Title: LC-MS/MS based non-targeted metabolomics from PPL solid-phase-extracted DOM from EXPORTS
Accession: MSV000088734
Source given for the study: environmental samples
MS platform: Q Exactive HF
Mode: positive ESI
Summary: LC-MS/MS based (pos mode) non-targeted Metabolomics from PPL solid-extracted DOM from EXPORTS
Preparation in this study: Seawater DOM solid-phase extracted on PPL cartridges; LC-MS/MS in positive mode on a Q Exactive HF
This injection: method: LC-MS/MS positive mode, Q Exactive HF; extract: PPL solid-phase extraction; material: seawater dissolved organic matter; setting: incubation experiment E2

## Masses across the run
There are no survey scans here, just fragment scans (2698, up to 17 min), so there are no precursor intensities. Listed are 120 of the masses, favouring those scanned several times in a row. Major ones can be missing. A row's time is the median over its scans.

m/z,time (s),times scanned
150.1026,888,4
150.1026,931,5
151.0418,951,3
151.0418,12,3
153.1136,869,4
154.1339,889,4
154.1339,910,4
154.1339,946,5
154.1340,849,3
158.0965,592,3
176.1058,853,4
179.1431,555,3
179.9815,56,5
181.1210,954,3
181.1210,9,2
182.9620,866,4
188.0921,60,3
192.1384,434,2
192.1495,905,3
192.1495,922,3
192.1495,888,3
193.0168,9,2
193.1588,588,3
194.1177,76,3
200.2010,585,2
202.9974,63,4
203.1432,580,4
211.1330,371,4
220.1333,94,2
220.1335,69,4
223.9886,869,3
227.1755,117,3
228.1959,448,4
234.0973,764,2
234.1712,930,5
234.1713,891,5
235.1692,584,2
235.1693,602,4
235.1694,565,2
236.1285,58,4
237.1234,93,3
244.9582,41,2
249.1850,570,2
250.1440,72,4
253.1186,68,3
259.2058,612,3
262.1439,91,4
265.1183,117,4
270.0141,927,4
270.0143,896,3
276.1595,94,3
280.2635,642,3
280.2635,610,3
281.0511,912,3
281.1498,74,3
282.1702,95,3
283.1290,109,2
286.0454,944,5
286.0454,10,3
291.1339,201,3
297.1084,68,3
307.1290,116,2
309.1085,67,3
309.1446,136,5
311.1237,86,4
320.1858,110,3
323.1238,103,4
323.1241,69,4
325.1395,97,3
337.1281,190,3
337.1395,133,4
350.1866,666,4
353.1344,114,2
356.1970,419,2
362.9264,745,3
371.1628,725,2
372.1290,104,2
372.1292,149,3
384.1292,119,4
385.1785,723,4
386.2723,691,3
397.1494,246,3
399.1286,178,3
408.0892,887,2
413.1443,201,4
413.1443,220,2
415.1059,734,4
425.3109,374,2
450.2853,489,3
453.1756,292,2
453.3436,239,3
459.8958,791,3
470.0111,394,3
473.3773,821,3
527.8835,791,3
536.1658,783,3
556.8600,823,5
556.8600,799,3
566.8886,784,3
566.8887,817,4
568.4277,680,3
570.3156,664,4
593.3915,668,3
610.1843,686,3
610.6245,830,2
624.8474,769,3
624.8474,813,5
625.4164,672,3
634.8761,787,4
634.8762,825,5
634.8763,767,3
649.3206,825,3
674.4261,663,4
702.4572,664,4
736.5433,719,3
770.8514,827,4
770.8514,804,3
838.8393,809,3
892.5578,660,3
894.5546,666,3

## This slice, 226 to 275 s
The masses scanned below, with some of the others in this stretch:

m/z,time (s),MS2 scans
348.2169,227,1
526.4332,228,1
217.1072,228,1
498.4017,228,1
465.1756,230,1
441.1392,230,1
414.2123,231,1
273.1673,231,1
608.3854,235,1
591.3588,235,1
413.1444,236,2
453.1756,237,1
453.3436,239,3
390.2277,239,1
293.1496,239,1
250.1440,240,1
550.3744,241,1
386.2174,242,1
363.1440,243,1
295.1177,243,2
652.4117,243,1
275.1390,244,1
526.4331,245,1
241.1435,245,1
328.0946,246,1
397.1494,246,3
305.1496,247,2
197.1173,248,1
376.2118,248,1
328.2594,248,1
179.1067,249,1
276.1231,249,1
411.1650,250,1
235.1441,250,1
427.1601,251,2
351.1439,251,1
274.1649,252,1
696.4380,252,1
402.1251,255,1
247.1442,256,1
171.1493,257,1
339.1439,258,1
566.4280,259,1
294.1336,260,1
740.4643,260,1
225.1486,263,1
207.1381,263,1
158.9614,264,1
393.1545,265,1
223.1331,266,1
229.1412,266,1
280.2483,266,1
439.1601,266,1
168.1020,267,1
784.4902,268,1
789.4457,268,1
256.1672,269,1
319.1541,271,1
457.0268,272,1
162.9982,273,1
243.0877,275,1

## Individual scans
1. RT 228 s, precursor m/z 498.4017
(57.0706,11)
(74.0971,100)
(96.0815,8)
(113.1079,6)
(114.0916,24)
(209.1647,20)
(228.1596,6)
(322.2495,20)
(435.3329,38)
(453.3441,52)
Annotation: Losses from the precursor: C2H7N to 453.3441. By mass alone: 114.0916 C6H12NO+, 113.1079 C6H13N2+, 96.0815 C6H10N+, 74.0971 C4H12N+.

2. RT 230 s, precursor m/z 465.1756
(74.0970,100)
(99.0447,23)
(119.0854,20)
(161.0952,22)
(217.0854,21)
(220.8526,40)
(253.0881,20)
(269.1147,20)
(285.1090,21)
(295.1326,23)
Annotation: By mass alone: 99.0447 C5H7O2+, 74.0970 C4H12N+.

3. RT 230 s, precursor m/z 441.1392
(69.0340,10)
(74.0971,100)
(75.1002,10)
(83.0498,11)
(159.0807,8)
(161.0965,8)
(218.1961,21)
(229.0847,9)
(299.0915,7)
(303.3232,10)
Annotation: By mass alone: 83.0498 C5H7O+, 74.0971 C4H12N+, 69.0340 C4H5O+.

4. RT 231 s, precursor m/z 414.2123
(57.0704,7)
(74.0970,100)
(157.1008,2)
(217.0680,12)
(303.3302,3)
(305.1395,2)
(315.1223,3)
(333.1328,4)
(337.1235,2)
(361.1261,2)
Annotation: By mass alone: 74.0970 C4H12N+, 57.0704 C4H9+.

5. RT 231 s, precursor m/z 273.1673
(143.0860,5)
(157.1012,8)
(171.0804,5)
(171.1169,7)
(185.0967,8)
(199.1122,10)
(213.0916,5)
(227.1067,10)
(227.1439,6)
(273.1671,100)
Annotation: Ion formula C12H26NaO5+; adduct and structure open. This ion alone may not settle the call.

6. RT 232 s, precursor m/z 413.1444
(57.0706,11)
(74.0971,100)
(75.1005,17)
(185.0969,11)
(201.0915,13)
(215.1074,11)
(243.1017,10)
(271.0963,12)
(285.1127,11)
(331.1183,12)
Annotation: Tentative composition C19H25O10+. Some main peaks are unassigned, so the spectrum may be mixed.

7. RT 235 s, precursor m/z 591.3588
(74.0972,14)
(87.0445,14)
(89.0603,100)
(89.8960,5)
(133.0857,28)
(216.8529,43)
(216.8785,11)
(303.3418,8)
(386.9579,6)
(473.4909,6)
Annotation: [M+H]+ of C26H54O14, probably HO-PEG13-OH, OCCOCCOCCOCCOCCOCCOCCOCCOCCOCCOCCOCCOCCO. Estimated probability 0.81.
Peak assignments: 87.0445 C4H7O2+; 89.0603 C4H9O2+; 133.0857 C6H13O3+
Chance of each structure for C26H54O14 [M+H]+: HO-PEG13-OH, OCCOCCOCCOCCOCCOCCOCCOCCOCCOCCOCCOCCOCCO (0.81); none of these (0.19)

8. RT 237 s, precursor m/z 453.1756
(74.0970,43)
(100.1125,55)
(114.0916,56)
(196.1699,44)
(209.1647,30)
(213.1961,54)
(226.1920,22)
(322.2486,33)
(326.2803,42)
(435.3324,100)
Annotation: Tentative composition C22H29O10+. The call may need more than this one scan. Some main peaks are unassigned, so the spectrum may be mixed.

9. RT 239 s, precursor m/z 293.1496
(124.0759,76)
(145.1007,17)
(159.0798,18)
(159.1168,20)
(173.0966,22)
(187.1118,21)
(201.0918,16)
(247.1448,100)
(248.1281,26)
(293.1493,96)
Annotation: Tentative composition C15H21N2O4+. Estimated probability 0.52.
Peak assignments: 124.0759 C7H10NO+; 145.1007 C11H13+; 159.1168 C12H15+; 173.0966 C12H13O+; 187.1118 C13H15O+; 201.0918 C13H13O2+ (C2H8N2O2 lost); 247.1448 C14H19N2O2+ (CH2O2 lost); 248.1281 C14H18NO3+ (CH3NO lost); 293.1493 C15H21N2O4+ precursor
Chance of each structure for C15H20N2O4 [M+H]+: Epiderstatin, CC1CC(C)C(O)=NC1=CC(=O)CC1CC(=O)N=C(O)C1 (0.37); none of these (0.63)

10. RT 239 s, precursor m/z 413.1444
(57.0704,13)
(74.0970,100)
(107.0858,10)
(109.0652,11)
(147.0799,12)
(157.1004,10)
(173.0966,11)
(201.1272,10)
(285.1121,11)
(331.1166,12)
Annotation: Ion formula C19H25O10+; adduct and structure open. A better scan would help confirm this. Some main peaks are unassigned, so the spectrum may be mixed.

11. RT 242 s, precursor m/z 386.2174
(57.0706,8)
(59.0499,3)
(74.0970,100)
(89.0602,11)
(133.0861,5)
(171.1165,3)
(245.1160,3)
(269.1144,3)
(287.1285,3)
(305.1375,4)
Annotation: Tentative composition C19H32NO7+. This ion alone may not settle the call. Estimated probability 0.70.
Peak assignments: 57.0706 C4H9+; 74.0970 C4H12N+; 89.0602 C4H9O2+; 133.0861 C6H13O3+

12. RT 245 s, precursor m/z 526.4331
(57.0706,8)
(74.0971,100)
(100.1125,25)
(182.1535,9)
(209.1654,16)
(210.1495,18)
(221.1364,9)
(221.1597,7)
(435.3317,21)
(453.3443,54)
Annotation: By mass alone: 100.1125 C6H14N+, 74.0971 C4H12N+.

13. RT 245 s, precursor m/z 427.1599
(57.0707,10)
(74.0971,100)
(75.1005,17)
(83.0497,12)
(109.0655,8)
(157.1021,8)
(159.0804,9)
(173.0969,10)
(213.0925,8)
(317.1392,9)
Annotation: Tentative composition C20H27O10+. This ion alone may not settle the call. Some main peaks are unassigned, so the spectrum may be mixed.

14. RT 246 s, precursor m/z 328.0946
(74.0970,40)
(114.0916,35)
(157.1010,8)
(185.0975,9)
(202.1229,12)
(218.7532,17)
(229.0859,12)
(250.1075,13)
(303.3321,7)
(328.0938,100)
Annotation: Tentative composition C16H19KNO4+. This ion alone may not settle the call. Estimated probability 0.52.
Peak assignments: 74.0970 C4H12N+; 114.0916 C6H12NO+; 157.1010 C12H13+; 185.0975 C13H13O+; 202.1229 C13H16NO+; 229.0859 C14H13O3+ (C2H6KNO lost); 250.1075 C13H16NO4+ (C3H3K lost); 328.0938 C16H19KNO4+ precursor

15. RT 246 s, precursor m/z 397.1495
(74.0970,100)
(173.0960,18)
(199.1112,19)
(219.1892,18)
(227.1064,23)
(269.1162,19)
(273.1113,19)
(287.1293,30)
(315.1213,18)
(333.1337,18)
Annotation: Likely formula C19H24O9 ([M+H]+, ion C19H25O9+). A better scan would help confirm this. Estimated probability 0.91.
Peak assignments: 173.0960 C12H13O+; 227.1064 C15H15O2+; 287.1293 C17H19O4+; 333.1337 C18H21O6+ (CH2O2 + H2O lost)

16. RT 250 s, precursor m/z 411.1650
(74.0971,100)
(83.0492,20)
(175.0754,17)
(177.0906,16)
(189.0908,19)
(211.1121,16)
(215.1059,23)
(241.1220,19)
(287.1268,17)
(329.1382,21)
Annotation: Likely formula C20H26O9 ([M+H]+, ion C20H27O9+). Estimated probability 0.95.
Peak assignments: 83.0492 C5H7O+; 175.0754 C11H11O2+; 177.0906 C11H13O2+; 189.0908 C12H13O2+; 211.1121 C15H15O+

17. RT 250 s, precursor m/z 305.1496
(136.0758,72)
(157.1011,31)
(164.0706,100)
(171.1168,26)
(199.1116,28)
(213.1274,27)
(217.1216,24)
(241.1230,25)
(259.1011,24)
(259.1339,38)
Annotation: Tentative composition C16H21N2O4+. The call may need more than this one scan. Estimated probability 0.79.
Peak assignments: 136.0758 C8H10NO+; 157.1011 C12H13+; 164.0706 C9H10NO2+; 171.1168 C13H15+; 199.1116 C14H15O+; 213.1274 C15H17O+ (CH4N2O3 lost)

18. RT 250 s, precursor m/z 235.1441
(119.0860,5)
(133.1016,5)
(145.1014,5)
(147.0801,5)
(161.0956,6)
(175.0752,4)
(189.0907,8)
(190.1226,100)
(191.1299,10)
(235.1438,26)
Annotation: Likely formula C13H18N2O2 ([M+H]+, ion C13H19N2O2+). Estimated probability 0.86.
Peak assignments: 119.0860 C9H11+; 133.1016 C10H13+; 145.1014 C11H13+ (C2H6N2O2 lost); 147.0801 C10H11O+ (C3H8N2O lost); 175.0752 C11H11O2+ (C2H8N2 lost); 189.0907 C12H13O2+ (CH6N2 lost); 190.1226 C12H16NO+ (CH3NO lost); 235.1438 C13H19N2O2+ precursor

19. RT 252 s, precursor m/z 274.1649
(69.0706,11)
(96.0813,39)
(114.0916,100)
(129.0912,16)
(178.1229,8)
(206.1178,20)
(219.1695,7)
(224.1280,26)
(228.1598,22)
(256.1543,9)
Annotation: [M+H]+ of C13H23NO5; best candidate, uncertain: 6-[(6-methoxy-6-oxohexyl)amino]-6-oxohexanoic acid, COC(=O)CCCCCNC(=O)CCCCC(=O)O. Estimated probability 0.66.
Peak assignments: 69.0706 C5H9+; 96.0813 C6H10N+; 114.0916 C6H12NO+; 129.0912 C7H13O2+; 178.1229 C11H16NO+; 206.1178 C12H16NO2+; 224.1280 C12H18NO3+; 228.1598 C12H22NO3+ (CH2O2 lost); 256.1543 C13H22NO4+ (H2O lost)
Chance of each structure for C13H23NO5 [M+H]+: 6-[(6-methoxy-6-oxohexyl)amino]-6-oxohexanoic acid, COC(=O)CCCCCNC(=O)CCCCC(=O)O (0.66); none of these (0.34)

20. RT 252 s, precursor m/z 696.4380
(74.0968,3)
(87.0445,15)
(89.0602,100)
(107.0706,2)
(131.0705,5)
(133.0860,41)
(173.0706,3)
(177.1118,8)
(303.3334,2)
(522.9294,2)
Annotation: [M+NH4]+ of C30H62O16, probably HO-PEG15-OH, OCCOCCOCCOCCOCCOCCOCCOCCOCCOCCOCCOCCOCCOCCOCCO. Estimated probability 0.89. Class: Organooxygen compounds.
Peak assignments: 87.0445 C4H7O2+; 89.0602 C4H9O2+; 131.0705 C6H11O3+; 133.0860 C6H13O3+; 177.1118 C8H17O4+
Chance of each structure for C30H62O16 [M+NH4]+: HO-PEG15-OH, OCCOCCOCCOCCOCCOCCOCCOCCOCCOCCOCCOCCOCCOCCOCCO (0.89); none of these (0.11)

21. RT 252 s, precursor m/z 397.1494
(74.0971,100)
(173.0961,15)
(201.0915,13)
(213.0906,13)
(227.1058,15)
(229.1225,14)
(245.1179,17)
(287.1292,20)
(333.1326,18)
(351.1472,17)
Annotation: Likely formula C19H24O9 ([M+H]+, ion C19H25O9+). A better scan would help confirm this. Estimated probability 0.91.
Peak assignments: 173.0961 C12H13O+; 201.0915 C13H13O2+; 229.1225 C15H17O2+; 245.1179 C15H17O3+; 287.1292 C17H19O4+

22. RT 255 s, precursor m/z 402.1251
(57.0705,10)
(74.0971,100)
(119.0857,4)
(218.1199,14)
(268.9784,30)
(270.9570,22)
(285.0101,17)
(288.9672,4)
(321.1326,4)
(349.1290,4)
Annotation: By mass alone: 74.0971 C4H12N+, 57.0705 C4H9+.

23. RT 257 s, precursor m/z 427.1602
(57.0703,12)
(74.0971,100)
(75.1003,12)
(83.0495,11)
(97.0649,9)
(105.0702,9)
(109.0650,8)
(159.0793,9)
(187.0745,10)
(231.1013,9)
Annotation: Tentative composition C20H27O10+. This ion alone may not settle the call. Some main peaks are unassigned, so the spectrum may be mixed.

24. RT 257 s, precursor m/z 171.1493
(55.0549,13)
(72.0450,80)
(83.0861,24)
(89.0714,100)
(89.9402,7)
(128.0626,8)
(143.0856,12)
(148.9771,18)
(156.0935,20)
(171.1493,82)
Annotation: [M+H]+ of C9H18N2O; best candidate, uncertain: 3-Cyclohexyl-1,1-dimethylurea, CN(C)C(=O)NC1CCCCC1. Estimated probability 0.54.
Peak assignments: 55.0549 C4H7+; 72.0450 C3H6NO+ (C6H13N lost); 83.0861 C6H11+ (C3H8N2O lost); 89.0714 C3H9N2O+ (C6H10 lost); 171.1493 C9H19N2O+ precursor
Chance of each structure for C9H18N2O [M+H]+: 3-Cyclohexyl-1,1-dimethylurea, CN(C)C(=O)NC1CCCCC1 (0.54); none of these (0.46)

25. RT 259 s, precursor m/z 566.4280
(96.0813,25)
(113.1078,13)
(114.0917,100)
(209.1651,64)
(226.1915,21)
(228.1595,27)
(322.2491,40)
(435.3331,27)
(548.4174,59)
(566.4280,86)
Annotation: [M+H]+ of C30H55N5O5; best candidate, uncertain: O=C1CCCCCNC(=O)CCCCCNC(=O)CCCCCNC(=O)CCCCCNC(=O)CCCCCN1. Estimated probability 0.58.
Peak assignments: 96.0813 C6H10N+; 113.1078 C6H13N2+; 114.0917 C6H12NO+; 209.1651 C12H21N2O+; 226.1915 C12H24N3O+; 228.1595 C12H22NO3+; 322.2491 C18H32N3O2+; 548.4174 C30H54N5O4+ (H2O lost); 566.4280 C30H56N5O5+ precursor
Chance of each structure for C30H55N5O5 [M+H]+: O=C1CCCCCNC(=O)CCCCCNC(=O)CCCCCNC(=O)CCCCCNC(=O)CCCCCN1 (0.58); none of these (0.42)

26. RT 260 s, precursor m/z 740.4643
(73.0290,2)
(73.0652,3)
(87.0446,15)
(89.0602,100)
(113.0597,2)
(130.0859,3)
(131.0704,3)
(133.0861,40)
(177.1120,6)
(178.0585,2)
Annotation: [M+NH4]+ of C32H66O17, probably HO-PEG16-OH, OCCOCCOCCOCCOCCOCCOCCOCCOCCOCCOCCOCCOCCOCCOCCOCCO. Estimated probability 0.83.
Peak assignments: 87.0446 C4H7O2+; 89.0602 C4H9O2+; 133.0861 C6H13O3+; 177.1120 C8H17O4+
Chance of each structure for C32H66O17 [M+NH4]+: HO-PEG16-OH, OCCOCCOCCOCCOCCOCCOCCOCCOCCOCCOCCOCCOCCOCCOCCOCCO (0.83); none of these (0.17)

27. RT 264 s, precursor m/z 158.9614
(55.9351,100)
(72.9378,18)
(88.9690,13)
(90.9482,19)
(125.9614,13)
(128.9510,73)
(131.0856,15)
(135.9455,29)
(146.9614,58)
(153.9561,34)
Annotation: Reads as salt cluster ion. Estimated probability 0.80.

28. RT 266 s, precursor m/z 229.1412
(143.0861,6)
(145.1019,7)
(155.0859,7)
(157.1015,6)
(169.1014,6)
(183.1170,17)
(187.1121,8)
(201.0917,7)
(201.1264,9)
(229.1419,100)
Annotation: Ion formula C10H22NaO4+; adduct and structure open. This ion alone may not settle the call.

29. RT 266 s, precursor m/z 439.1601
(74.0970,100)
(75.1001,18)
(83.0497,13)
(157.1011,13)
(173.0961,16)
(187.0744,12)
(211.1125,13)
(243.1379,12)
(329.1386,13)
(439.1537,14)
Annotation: Tentative composition C21H27O10+. A better scan would help confirm this.

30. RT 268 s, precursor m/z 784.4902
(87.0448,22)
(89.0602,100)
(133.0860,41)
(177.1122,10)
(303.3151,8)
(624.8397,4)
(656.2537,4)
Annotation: [M+NH4]+ of C34H70O18, probably HO-PEG17-OH, OCCOCCOCCOCCOCCOCCOCCOCCOCCOCCOCCOCCOCCOCCOCCOCCOCCO. Estimated probability 0.87.
Peak assignments: 87.0448 C4H7O2+; 89.0602 C4H9O2+; 133.0860 C6H13O3+; 177.1122 C8H17O4+
Chance of each structure for C34H70O18 [M+NH4]+: HO-PEG17-OH, OCCOCCOCCOCCOCCOCCOCCOCCOCCOCCOCCOCCOCCOCCOCCOCCOCCO (0.87); none of these (0.13)

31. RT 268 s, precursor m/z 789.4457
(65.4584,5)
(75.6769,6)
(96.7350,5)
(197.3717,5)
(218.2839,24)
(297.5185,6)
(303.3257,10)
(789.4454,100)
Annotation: Appears at about the same time as scan 30, and the two masses fit one molecule, C34H70O18, as [M+NH4]+ there and [M+Na]+ here. So this ion is probably C34H70NaO18+.

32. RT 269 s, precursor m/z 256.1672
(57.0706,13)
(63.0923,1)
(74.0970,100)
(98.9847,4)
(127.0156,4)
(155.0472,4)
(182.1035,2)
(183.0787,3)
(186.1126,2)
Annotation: Tentative composition C17H22NO+. Estimated probability 0.67.
Peak assignments: 57.0706 C4H9+; 74.0970 C4H12N+

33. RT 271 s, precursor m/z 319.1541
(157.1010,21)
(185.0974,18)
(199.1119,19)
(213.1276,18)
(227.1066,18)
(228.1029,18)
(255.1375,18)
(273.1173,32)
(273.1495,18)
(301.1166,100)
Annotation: Likely formula C18H22O5 ([M+H]+, ion C18H23O5+). Estimated probability 0.94.
Peak assignments: 157.1010 C12H13+; 185.0974 C13H13O+; 199.1119 C14H15O+; 213.1276 C15H17O+; 227.1066 C15H15O2+ (C3H8O3 lost); 273.1495 C17H21O3+ (CH2O2 lost)

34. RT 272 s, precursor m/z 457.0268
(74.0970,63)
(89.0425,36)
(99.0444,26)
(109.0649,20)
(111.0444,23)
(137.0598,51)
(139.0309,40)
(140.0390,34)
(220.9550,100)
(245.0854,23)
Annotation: By mass alone: 111.0444 C6H7O2+, 109.0649 C7H9O+, 99.0444 C5H7O2+, 74.0970 C4H12N+.

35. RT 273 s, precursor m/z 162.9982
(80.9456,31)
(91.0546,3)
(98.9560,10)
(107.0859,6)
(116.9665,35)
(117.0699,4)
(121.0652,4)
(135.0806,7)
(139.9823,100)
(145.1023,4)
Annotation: Reads as inorganic or metal-containing ion. A better scan would help confirm this. Estimated probability 0.78.

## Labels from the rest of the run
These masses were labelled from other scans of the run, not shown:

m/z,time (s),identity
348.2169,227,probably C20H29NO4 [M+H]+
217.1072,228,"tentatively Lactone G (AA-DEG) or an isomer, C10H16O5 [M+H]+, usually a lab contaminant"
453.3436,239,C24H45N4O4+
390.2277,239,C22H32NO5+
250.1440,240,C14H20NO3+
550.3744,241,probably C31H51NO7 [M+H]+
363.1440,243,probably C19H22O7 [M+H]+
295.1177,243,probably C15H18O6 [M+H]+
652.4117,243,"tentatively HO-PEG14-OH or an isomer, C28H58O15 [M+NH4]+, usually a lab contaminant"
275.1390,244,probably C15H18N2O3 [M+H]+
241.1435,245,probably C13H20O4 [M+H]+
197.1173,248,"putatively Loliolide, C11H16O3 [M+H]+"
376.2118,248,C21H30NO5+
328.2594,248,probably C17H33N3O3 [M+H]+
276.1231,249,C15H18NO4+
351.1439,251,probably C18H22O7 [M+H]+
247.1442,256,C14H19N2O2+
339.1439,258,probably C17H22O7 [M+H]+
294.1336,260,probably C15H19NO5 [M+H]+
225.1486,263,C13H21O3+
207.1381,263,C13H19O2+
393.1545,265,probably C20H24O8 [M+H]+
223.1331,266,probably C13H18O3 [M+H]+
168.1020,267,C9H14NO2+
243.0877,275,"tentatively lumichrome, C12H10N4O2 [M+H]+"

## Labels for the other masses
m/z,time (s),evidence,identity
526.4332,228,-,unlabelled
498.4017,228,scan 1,unlabelled
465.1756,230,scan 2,unlabelled
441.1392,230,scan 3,unlabelled
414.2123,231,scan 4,unlabelled
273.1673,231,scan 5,probably C12H26NaO5+
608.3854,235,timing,"probably [M+NH4]+ of the molecule that gives 591.3588 (likely HO-PEG13-OH), usually a lab contaminant"
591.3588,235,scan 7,"likely HO-PEG13-OH, C26H54O14 [M+H]+, usually a lab contaminant"
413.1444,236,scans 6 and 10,tentatively C19H25O10+ (the spectrum may be mixed)
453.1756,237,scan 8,tentatively C22H29O10+ (the spectrum may be mixed)
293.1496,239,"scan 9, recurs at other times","tentatively C15H21N2O4+ (perhaps background, or a peak's tail)"
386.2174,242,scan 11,tentatively C19H32NO7+
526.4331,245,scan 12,unlabelled
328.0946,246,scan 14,tentatively C16H19KNO4+
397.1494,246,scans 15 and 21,probably C19H24O9 [M+H]+
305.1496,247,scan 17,tentatively C16H21N2O4+
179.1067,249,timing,probably [M+H-H2O]+ of the molecule that gives 197.1173 (putatively Loliolide)
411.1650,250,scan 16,probably C20H26O9 [M+H]+
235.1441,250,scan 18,probably C13H18N2O2 [M+H]+
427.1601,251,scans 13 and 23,tentatively C20H27O10+ (the spectrum may be mixed)
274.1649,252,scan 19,"tentatively 6-[(6-methoxy-6-oxohexyl)amino]-6-oxohexanoic acid, C13H23NO5 [M+H]+, usually a lab contaminant"
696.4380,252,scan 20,"likely HO-PEG15-OH, C30H62O16 [M+NH4]+, usually a lab contaminant"
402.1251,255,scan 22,unlabelled
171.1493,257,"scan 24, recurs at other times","tentatively 3-Cyclohexyl-1,1-dimethylurea, C9H18N2O [M+H]+ (perhaps background, or a peak's tail)"
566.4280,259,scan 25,"tentatively O=C1CCCCCNC(=O)CCCCCNC(=O)CCCCCNC(=O)CCCCCNC(=O)CCCCCN1, C30H55N5O5 [M+H]+, usually a lab contaminant"
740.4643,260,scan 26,"likely HO-PEG16-OH, C32H66O17 [M+NH4]+, usually a lab contaminant"
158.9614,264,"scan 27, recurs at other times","probably a salt cluster ion (perhaps background, or a peak's tail)"
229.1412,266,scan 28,probably C10H22NaO4+
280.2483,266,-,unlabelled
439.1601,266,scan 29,tentatively C21H27O10+
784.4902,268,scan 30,"likely HO-PEG17-OH, C34H70O18 [M+NH4]+, usually a lab contaminant"
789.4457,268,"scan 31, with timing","probably [M+Na]+ of the molecule that gives 784.4902 (likely HO-PEG17-OH), usually a lab contaminant"
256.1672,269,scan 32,tentatively C17H22NO+
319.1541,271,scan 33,probably C18H22O5 [M+H]+
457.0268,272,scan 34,unlabelled
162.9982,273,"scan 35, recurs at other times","probably an inorganic or metal-containing ion (perhaps background, or a peak's tail)"

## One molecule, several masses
- At 235 s, 2 masses probably come from one molecule, likely HO-PEG13-OH (C26H54O14), usually a lab contaminant: 591.3588 [M+H]+ and 608.3854 [M+NH4]+.
- At 248 s, 2 masses probably come from one molecule, putatively Loliolide (C11H16O3): 197.1173 [M+H]+ and 179.1067 [M+H-H2O]+.
- At 268 s, 2 masses probably come from one molecule, likely HO-PEG17-OH (C34H70O18), usually a lab contaminant: 784.4902 [M+NH4]+ and 789.4457 [M+Na]+.